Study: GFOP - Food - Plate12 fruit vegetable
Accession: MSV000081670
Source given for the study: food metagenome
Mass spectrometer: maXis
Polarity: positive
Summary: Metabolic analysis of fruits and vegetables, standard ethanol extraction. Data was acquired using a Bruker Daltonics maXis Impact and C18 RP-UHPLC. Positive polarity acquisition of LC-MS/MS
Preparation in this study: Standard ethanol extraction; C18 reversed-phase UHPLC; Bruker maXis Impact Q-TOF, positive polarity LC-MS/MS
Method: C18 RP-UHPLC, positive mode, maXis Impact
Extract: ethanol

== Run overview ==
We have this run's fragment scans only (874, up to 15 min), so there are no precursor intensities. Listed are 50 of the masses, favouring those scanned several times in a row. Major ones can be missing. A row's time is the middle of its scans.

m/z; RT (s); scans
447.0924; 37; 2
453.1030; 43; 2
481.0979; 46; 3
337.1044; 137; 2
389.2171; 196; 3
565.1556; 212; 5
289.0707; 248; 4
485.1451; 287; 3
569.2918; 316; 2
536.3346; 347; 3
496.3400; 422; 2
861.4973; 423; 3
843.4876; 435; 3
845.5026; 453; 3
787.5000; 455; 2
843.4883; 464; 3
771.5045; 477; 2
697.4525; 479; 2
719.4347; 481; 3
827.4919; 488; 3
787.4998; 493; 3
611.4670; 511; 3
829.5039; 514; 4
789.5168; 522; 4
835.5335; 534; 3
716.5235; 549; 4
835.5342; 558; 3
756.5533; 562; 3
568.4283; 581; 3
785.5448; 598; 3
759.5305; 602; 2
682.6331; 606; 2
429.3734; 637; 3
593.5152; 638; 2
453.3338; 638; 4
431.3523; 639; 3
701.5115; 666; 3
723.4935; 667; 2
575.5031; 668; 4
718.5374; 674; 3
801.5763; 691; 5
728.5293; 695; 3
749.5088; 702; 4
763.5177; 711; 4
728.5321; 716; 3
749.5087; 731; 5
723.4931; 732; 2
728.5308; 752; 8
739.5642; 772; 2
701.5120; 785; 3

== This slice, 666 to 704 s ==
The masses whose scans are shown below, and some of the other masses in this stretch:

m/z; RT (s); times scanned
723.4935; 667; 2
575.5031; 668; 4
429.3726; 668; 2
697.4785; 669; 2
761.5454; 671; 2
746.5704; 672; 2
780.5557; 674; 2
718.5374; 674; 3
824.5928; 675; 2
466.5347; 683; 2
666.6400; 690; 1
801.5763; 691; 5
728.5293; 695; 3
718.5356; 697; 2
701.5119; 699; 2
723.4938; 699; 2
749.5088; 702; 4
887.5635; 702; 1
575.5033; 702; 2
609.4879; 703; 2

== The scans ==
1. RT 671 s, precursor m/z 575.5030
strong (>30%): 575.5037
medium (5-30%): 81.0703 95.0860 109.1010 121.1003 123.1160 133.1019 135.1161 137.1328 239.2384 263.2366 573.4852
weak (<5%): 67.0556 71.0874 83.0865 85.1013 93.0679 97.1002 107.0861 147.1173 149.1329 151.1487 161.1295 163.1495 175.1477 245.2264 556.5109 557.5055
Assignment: Best ion formula, uncertain: C37H67O4+. Estimated probability 0.56.
Peak formulas, by exact mass:
81.0703 = C6H9+
85.1013 = C6H13+
95.0860 = C7H11+
97.1002 = C7H13+
107.0861 = C8H11+
109.1010 = C8H13+
121.1003 = C9H13+
123.1160 = C9H15+
133.1019 = C10H13+
135.1161 = C10H15+
137.1328 = C10H17+
147.1173 = C11H15+
149.1329 = C11H17+
151.1487 = C11H19+
175.1477 = C13H19+
245.2264 = C18H29+
263.2366 = C18H31O+
575.5037 = C37H67O4+ (precursor)

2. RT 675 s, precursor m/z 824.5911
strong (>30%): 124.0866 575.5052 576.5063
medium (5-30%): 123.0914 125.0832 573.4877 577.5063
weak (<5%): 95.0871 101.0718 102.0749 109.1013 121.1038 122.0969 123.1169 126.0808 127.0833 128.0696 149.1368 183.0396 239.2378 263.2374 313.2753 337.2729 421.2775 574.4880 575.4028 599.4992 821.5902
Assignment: By mass alone: 124.0866 C6H10N3+, 123.0914 C7H11N2+.

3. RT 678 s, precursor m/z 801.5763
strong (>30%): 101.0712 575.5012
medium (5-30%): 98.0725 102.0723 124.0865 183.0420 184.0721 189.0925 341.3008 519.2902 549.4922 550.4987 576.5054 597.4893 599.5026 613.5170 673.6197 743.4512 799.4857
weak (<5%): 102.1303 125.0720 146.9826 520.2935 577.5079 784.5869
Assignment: By mass alone: 124.0865 C6H10N3+, 101.0712 C4H9N2O+.

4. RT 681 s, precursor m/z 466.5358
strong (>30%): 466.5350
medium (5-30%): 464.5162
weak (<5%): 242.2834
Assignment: The ion is C32H68N+.

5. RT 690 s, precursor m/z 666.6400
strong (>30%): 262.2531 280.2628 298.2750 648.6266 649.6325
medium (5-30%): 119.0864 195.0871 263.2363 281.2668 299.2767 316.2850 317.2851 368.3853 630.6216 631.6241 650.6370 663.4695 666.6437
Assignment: Tentatively the lipid Cer 42:1;O3 (C42H83NO4, [M+H]+). Estimated probability 0.53.
Peak formulas, by exact mass:
262.2531 = C18H32N+
263.2363 = C18H31O+
280.2628 = C18H34NO+
316.2850 = C18H38NO3+
648.6266 = C42H82NO3+ (loss of H2O)
666.6437 = C42H84NO4+ (precursor)

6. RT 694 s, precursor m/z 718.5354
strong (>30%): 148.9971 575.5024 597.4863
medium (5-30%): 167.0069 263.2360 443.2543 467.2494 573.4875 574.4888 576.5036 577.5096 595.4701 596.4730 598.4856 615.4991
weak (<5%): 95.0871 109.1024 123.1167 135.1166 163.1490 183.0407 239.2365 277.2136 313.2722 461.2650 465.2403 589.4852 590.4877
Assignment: The ion is C39H77NO8P+. Estimated probability 0.93. Likely class: Glycerophospholipids.
Peak formulas, by exact mass:
183.0407 = C5H12O5P+
239.2365 = C16H31O+
263.2360 = C18H31O+
313.2722 = C19H37O3+
573.4875 = C37H65O4+
575.5024 = C37H67O4+
595.4701 = C32H68O7P+ (loss of C7H9NO)
615.4991 = C39H67O5+

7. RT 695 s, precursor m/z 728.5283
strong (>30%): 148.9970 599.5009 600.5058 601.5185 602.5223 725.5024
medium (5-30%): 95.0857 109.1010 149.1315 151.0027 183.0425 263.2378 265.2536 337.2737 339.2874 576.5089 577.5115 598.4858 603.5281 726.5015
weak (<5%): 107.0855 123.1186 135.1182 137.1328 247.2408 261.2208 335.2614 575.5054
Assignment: By mass alone: 149.1315 C11H17+, 109.1010 C8H13+, 95.0857 C7H11+.

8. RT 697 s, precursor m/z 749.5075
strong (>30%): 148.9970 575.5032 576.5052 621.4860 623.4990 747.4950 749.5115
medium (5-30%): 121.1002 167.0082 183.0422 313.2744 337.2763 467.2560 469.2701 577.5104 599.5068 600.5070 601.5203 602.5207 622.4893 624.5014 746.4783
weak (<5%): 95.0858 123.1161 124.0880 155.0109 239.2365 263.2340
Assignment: [M+Na]+ of C41H75O8P; probably CCCCCC=CCC=CCCCCCCCC(=O)OC(COC(=O)CCCCCCCC=CCCCCCCCC)COP(=O)(O)OCC or a near isomer. This scan alone may not settle the call. Estimated probability 0.78.
Peak formulas, by exact mass:
95.0858 = C7H11+
121.1002 = C9H13+
123.1161 = C9H15+
148.9970 = C2H7NaO4P+
167.0082 = C2H9NaO5P+
239.2365 = C16H31O+
263.2340 = C16H32NaO+
313.2744 = C19H37O3+
467.2560 = C25H40O6P+
575.5032 = C37H67O4+ (loss of C4H8NaO4P)
601.5203 = C39H69O4+ (loss of C2H6NaO4P)
749.5115 = C41H75NaO8P+ (precursor)
Candidates for C41H75O8P [M+Na]+, with the chance of each:
40% CCCCCC=CCC=CCCCCCCCC(=O)OC(COC(=O)CCCCCCCC=CCCCCCCCC)COP(=O)(O)OCC
6% CCCCCC=CCC=CCCCCCCCCCC(=O)OC(COC(=O)CCCCCCCC=CCCCCCC)COP(=O)(O)OCC
54% none of these

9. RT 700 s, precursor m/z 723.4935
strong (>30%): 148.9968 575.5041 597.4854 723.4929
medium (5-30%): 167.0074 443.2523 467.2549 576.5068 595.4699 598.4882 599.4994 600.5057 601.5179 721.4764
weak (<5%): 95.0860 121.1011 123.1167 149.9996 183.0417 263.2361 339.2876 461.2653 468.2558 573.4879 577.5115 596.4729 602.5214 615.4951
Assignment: [M+Na]+ of C39H73O8P; a weak lead is CCCCCC=CCC=CCCCCCCCC(=O)OCC(COP(=O)(O)OCC)OC(=O)CCCCCCCCCCCCCCC or something close to it. Estimated probability 0.53. Likely class: Glycerophospholipids.
Peak formulas, by exact mass:
148.9968 = C2H7NaO4P+
167.0074 = C2H9NaO5P+
443.2523 = C21H41NaO6P+
575.5041 = C37H67O4+ (loss of C2H6NaO4P)
599.4994 = C37H68NaO4+ (loss of C2H5O4P)
601.5179 = C37H70NaO4+ (loss of C2H3O4P)
723.4929 = C39H73NaO8P+ (precursor)

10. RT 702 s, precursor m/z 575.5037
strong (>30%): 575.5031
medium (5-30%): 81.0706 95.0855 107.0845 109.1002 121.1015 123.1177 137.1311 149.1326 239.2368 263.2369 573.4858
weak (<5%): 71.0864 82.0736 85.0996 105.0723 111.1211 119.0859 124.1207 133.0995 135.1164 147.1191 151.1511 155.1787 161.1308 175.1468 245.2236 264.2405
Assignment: Best ion formula, uncertain: C37H67O4+. Estimated probability 0.56.
Peak formulas, by exact mass:
81.0706 = C6H9+
95.0855 = C7H11+
107.0845 = C8H11+
109.1002 = C8H13+
119.0859 = C9H11+
121.1015 = C9H13+
135.1164 = C10H15+
149.1326 = C11H17+
155.1787 = C11H23+
175.1468 = C13H19+
239.2368 = C16H31O+
263.2369 = C18H31O+
575.5031 = C37H67O4+ (precursor)

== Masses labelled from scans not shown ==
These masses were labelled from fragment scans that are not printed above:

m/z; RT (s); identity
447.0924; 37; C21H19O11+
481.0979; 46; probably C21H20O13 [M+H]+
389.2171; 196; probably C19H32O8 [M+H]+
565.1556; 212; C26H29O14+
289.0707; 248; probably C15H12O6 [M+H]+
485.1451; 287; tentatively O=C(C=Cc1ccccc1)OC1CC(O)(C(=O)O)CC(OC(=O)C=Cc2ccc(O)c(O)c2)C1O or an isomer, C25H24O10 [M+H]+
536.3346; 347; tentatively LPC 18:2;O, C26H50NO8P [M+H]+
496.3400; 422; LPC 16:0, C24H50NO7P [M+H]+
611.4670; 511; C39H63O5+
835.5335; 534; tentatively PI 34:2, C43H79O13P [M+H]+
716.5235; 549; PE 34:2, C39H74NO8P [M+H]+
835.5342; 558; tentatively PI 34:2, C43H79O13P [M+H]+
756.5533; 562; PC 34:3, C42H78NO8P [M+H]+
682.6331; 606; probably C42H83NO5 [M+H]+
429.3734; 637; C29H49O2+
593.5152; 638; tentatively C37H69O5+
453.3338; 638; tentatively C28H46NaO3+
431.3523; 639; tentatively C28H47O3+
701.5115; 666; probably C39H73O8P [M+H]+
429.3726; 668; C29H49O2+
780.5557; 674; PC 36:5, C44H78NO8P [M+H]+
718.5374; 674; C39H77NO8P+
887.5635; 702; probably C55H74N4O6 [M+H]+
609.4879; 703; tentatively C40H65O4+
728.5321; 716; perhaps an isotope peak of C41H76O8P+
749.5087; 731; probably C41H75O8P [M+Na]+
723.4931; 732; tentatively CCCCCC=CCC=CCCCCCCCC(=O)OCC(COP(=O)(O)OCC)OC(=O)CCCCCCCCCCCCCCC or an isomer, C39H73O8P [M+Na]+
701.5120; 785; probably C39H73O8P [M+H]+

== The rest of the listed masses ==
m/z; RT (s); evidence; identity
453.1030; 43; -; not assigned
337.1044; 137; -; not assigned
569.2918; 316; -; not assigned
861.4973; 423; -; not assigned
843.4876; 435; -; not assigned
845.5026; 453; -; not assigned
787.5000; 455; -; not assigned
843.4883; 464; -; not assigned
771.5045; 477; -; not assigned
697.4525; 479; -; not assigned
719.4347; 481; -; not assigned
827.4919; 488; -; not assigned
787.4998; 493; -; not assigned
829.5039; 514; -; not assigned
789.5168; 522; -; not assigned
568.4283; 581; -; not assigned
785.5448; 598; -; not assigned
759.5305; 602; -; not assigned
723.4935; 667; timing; probably [M+Na]+ of the molecule that gives 701.5115 (C39H73O8P)
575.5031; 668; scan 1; tentatively C37H67O4+
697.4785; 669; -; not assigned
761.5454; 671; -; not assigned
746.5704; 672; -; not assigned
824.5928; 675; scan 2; not assigned
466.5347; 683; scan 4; probably C32H68N+
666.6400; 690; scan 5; tentatively Cer 42:1;O3, C42H83NO4 [M+H]+
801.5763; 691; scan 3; not assigned
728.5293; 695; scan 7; not assigned
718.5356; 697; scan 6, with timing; probably [M+NH4]+ of the molecule that gives 723.4938 (C39H73O8P)
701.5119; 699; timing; probably [M+H]+ of the molecule that gives 723.4938 (C39H73O8P)
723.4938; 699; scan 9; tentatively CCCCCC=CCC=CCCCCCCCC(=O)OCC(COP(=O)(O)OCC)OC(=O)CCCCCCCCCCCCCCC or an isomer, C39H73O8P [M+Na]+
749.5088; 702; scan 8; likely CCCCCC=CCC=CCCCCCCCC(=O)OC(COC(=O)CCCCCCCC=CCCCCCCCC)COP(=O)(O)OCC or an isomer, C41H75O8P [M+Na]+
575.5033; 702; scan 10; tentatively C37H67O4+
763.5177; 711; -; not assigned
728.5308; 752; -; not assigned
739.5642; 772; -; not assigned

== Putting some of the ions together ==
- At 666 s, 2 masses probably come from one molecule, C39H73O8P: 701.5115 [M+H]+ and 723.4935 [M+Na]+.
- At 699 s, 3 masses probably come from one molecule, tentatively CCCCCC=CCC=CCCCCCCCC(=O)OCC(COP(=O)(O)OCC)OC(=O)CCCCCCCCCCCCCCC or an isomer (C39H73O8P): 723.4938 [M+Na]+, 701.5119 [M+H]+ and 718.5356 [M+NH4]+.